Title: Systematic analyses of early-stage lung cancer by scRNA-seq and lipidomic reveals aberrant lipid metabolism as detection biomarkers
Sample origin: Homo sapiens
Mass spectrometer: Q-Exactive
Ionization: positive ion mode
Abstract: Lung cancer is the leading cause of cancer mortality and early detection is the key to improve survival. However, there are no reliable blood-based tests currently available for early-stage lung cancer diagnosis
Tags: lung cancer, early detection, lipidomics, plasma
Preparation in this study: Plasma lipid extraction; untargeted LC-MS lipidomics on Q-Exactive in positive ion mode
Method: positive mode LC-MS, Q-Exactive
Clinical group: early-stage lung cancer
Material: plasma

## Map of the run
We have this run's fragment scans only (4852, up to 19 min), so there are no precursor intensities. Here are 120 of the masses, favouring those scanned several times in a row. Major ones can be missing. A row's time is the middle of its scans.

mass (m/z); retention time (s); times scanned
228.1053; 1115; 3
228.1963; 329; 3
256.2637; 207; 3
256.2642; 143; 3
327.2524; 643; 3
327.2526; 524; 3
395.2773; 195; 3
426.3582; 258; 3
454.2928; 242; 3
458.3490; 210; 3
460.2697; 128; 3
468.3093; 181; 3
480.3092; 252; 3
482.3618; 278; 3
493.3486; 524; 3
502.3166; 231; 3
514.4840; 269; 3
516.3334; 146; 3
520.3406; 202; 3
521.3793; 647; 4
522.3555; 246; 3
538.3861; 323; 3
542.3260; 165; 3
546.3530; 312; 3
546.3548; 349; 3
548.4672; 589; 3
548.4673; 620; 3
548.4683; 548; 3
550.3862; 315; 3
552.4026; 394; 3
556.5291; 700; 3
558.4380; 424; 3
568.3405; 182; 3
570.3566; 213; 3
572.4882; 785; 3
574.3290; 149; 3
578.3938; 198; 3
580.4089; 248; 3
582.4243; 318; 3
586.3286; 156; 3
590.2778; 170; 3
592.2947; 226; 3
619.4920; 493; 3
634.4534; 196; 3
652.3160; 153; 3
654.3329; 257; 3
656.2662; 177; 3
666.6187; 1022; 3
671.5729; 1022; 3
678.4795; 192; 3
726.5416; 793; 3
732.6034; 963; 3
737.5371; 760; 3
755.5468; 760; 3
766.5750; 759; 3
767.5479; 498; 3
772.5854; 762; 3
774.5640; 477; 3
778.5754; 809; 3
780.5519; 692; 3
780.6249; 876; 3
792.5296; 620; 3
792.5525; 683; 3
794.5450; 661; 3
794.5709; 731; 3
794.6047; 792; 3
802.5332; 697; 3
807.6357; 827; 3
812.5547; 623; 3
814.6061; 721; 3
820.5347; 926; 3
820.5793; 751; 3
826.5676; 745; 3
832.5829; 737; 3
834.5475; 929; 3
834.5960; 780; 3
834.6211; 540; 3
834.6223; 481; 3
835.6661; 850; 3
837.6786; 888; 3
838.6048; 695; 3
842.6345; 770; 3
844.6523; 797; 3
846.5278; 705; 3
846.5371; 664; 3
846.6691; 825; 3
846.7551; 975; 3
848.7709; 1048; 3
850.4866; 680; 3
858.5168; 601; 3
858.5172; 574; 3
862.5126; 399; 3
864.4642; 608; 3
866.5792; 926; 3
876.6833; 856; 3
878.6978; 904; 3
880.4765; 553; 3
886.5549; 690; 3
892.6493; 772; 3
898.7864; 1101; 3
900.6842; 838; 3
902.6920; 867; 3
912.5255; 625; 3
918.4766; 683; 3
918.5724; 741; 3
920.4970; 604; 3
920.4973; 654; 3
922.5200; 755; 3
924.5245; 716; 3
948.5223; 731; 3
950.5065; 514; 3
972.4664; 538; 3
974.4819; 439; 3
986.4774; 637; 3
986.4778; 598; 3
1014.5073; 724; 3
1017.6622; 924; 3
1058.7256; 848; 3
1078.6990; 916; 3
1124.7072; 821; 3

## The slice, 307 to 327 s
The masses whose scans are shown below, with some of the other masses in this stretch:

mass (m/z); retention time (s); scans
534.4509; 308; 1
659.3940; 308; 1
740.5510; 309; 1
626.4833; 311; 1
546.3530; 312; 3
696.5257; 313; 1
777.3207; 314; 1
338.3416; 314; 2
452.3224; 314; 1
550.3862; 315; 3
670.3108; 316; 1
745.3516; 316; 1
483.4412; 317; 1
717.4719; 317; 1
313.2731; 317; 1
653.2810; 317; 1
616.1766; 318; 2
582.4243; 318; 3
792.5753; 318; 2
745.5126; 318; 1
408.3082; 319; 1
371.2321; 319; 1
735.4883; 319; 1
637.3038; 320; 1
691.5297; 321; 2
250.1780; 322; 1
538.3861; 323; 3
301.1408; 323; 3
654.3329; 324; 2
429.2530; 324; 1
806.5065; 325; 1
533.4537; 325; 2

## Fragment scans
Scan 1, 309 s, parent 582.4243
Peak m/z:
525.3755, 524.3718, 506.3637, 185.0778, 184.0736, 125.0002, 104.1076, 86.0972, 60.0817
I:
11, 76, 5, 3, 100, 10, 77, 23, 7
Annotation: Low-mass fragments fit 104.1076 C5H14NO+, 86.0972 C5H12N+, 60.0817 C3H10N+. No formula scored well. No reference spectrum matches.

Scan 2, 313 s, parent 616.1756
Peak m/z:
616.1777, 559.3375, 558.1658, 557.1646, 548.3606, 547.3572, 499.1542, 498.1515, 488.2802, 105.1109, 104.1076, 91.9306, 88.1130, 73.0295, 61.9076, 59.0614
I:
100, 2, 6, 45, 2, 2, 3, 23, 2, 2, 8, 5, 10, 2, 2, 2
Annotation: Low-mass fragments fit 104.1076 C5H14NO+, 88.1130 C5H14N+. No formula scored well. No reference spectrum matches.

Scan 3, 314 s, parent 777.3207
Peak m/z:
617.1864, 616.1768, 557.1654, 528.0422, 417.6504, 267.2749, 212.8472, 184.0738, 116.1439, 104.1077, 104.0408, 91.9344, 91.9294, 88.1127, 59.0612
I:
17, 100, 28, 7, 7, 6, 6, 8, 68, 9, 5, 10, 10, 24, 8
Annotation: Low-mass fragments fit 116.1439 C7H18N+, 104.1077 C5H14NO+, 88.1127 C5H14N+, 59.0612 C2H7N2+. No formula scored well. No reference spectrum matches.

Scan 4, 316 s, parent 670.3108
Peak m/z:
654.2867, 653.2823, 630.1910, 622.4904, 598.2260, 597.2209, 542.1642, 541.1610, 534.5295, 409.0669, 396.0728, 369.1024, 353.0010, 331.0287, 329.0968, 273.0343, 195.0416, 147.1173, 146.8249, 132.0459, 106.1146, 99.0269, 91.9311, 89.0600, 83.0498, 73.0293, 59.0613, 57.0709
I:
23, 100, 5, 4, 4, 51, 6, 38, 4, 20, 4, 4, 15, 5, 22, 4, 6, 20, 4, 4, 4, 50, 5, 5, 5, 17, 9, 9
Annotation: Low-mass fragments fit 147.1173 C11H15+, 73.0293 C3H5O2+, 59.0613 C2H7N2+, 57.0709 C4H9+. Candidate ion formulas, none certain: C36H43F3N3O6+ 0.11. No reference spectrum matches.

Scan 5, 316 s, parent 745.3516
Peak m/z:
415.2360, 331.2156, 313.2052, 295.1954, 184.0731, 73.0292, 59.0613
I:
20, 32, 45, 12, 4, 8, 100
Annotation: Low-mass fragments fit 73.0292 C3H5O2+, 59.0613 C2H7N2+. No formula scored well. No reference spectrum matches.

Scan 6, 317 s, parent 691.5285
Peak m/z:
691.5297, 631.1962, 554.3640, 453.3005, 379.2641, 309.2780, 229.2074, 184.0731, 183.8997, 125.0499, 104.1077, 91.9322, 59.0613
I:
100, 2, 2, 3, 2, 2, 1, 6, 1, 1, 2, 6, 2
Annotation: Low-mass fragments fit 104.1077 C5H14NO+, 59.0613 C2H7N2+. No formula scored well. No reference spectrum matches.

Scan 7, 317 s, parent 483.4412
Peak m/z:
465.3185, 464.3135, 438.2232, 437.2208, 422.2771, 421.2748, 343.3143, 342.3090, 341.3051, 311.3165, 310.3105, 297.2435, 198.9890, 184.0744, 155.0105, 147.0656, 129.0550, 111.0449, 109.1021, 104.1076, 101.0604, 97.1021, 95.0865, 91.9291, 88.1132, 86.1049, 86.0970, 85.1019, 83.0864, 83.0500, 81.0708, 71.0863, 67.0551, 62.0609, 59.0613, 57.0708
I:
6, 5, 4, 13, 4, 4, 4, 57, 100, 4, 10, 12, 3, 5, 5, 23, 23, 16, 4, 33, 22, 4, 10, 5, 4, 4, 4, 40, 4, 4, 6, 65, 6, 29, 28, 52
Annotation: Likely formula C30H58O4 ([M+H]+, ion C30H59O4+). This scan alone may not settle the call. Confidence 0.71.
Peaks:
m/z 341.3051 C21H41O3+
m/z 297.2435 C18H33O3+
m/z 147.0656 C6H11O4+
m/z 129.0550 C6H9O3+
m/z 111.0449 C6H7O2+
m/z 101.0604 C5H9O2+
m/z 97.1021 C7H13+
m/z 95.0865 C7H11+
m/z 85.1019 C6H13+
m/z 83.0500 C5H7O+
m/z 81.0708 C6H9+
m/z 71.0863 C5H11+
m/z 67.0551 C5H7+
m/z 57.0708 C4H9+

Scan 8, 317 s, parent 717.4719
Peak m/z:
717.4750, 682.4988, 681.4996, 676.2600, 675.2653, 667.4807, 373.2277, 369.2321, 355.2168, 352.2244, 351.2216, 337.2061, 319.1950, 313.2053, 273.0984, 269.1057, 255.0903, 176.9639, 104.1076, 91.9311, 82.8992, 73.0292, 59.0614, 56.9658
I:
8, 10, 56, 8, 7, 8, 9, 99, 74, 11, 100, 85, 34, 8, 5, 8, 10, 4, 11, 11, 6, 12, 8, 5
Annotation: Neutral losses: HCl to 681.4996. Low-mass fragments fit 104.1076 C5H14NO+, 73.0292 C3H5O2+, 59.0614 C2H7N2+. No formula scored well. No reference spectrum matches.

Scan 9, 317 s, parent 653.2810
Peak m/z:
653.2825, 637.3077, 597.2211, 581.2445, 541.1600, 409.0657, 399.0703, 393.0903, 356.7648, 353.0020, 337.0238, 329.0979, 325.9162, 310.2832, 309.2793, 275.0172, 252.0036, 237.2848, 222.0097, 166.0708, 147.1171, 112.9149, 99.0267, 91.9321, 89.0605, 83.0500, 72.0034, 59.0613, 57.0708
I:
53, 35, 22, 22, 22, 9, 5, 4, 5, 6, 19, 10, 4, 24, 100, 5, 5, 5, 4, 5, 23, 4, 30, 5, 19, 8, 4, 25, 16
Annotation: Neutral losses: C4H8 to 597.2211. Low-mass fragments fit 147.1171 C11H15+, 89.0605 C4H9O2+, 59.0613 C2H7N2+, 57.0708 C4H9+. No formula scored well. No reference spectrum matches.

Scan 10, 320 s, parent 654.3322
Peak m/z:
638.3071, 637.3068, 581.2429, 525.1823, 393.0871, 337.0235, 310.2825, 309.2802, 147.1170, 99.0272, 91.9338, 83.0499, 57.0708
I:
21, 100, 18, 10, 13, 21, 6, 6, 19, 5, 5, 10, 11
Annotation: Ion formula probably C33H54NO8P2+. Confidence 0.74.
Peaks:
m/z 638.3071 C32H50NO8P2+ (CH4 lost)
m/z 637.3068 C33H51O8P2+ (NH3 lost)
m/z 581.2429 C29H43O8P2+ (C4H11N lost)
m/z 525.1823 C25H35O8P2+
m/z 393.0871 C15H23O8P2+
m/z 309.2802 C20H37O2+
m/z 147.1170 C11H15+
m/z 83.0499 C5H7O+
m/z 57.0708 C4H9+

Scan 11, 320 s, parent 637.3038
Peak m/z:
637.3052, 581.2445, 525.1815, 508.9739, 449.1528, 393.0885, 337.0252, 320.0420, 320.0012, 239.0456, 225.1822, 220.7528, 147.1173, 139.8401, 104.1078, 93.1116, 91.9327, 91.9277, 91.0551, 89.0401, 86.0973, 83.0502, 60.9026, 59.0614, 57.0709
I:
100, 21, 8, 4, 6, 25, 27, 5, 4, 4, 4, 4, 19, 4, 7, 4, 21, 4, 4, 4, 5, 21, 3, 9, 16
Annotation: Neutral losses: C4H8 to 581.2445. Low-mass fragments fit 147.1173 C11H15+, 104.1078 C5H14NO+, 91.0551 C7H7+, 89.0401 C7H5+, 86.0973 C5H12N+, 83.0502 C5H7O+, 59.0614 C2H7N2+, 57.0709 C4H9+. No formula scored well. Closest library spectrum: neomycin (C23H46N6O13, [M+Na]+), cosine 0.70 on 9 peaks; too weak to name it.

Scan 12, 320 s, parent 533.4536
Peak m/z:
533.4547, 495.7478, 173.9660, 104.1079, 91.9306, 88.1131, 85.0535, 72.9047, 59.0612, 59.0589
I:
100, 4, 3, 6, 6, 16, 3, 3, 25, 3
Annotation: The ion is C32H62NaO4+. This ion alone may not settle the call.

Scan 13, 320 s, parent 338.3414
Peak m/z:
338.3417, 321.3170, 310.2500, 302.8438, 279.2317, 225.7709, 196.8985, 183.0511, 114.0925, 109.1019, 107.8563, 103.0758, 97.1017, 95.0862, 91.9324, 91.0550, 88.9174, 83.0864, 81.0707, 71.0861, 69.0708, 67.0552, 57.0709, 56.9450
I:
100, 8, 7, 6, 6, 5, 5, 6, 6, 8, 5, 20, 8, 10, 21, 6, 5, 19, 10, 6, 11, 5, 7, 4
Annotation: Likely formula C22H43NO ([M+H]+, ion C22H44NO+). Confidence 0.81.
Peaks:
m/z 338.3417 precursor
m/z 321.3170 C22H41O+ (NH3 lost)
m/z 114.0925 C6H12NO+
m/z 109.1019 C8H13+
m/z 97.1017 C7H13+
m/z 95.0862 C7H11+
m/z 91.0550 C7H7+
m/z 83.0864 C6H11+
m/z 81.0707 C6H9+
m/z 71.0861 C5H11+
m/z 69.0708 C5H9+
m/z 67.0552 C5H7+
m/z 57.0709 C4H9+

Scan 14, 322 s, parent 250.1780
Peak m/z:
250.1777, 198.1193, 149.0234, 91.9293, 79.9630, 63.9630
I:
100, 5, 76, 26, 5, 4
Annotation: The ion is C13H25NNaO2+. This ion alone may not settle the call. Much of the strong signal is not assigned to this ion.

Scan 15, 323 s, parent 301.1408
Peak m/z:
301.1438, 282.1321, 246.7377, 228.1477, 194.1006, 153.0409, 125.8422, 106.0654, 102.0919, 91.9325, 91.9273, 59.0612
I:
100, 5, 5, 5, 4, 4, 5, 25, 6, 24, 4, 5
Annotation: Ion formula probably C16H22NaO4+. May be an in-source fragment.

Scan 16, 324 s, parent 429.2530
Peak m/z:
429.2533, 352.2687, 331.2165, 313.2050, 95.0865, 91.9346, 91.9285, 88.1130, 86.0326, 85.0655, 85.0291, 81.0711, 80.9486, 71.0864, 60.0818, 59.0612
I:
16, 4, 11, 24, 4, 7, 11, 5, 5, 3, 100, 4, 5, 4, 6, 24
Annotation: Low-mass fragments fit 88.1130 C5H14N+, 85.0291 C4H5O2+, 60.0818 C3H10N+, 59.0612 C2H7N2+. Candidate ion formulas, none certain: C28H33N2O2+ 0.22. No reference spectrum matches.

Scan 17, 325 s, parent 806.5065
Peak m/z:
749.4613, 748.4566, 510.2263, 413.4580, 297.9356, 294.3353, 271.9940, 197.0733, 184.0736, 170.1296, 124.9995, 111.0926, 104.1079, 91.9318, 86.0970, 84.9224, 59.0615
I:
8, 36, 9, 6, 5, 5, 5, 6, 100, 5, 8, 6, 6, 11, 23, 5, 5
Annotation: Low-mass fragments fit 111.0926 C6H11N2+, 104.1079 C5H14NO+, 86.0970 C5H12N+. No formula scored well. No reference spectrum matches.

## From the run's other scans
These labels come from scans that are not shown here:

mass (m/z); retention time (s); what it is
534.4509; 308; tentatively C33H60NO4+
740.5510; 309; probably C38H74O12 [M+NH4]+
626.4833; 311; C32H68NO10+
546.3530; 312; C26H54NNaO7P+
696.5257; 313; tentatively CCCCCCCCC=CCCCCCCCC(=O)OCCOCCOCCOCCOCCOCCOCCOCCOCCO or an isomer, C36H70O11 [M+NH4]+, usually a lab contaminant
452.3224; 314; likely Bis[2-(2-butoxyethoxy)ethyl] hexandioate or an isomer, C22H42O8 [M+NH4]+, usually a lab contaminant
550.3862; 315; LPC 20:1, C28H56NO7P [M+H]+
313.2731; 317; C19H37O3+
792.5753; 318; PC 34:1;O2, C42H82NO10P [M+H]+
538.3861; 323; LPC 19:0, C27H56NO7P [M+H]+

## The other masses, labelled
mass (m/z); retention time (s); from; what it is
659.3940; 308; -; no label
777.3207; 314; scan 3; no label
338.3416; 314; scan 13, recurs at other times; probably C22H43NO [M+H]+ (perhaps background, or a peak's tail)
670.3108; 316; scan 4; no label
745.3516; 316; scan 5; no label
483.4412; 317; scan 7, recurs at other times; probably C30H58O4 [M+H]+ (perhaps background, or a peak's tail)
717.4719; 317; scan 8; no label
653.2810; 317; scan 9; no label
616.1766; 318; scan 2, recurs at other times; no label (perhaps background, or a peak's tail)
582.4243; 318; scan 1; no label
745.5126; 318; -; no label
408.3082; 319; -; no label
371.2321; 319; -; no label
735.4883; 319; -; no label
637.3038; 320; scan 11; no label
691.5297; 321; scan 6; no label
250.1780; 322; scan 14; probably C13H25NNaO2+ (the spectrum may be mixed)
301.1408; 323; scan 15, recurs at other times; tentatively C16H22NaO4+ (perhaps background, or a peak's tail)
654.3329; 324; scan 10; tentatively C33H54NO8P2+
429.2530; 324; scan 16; no label
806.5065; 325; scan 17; no label
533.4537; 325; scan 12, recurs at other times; probably C32H62NaO4+ (perhaps background, or a peak's tail)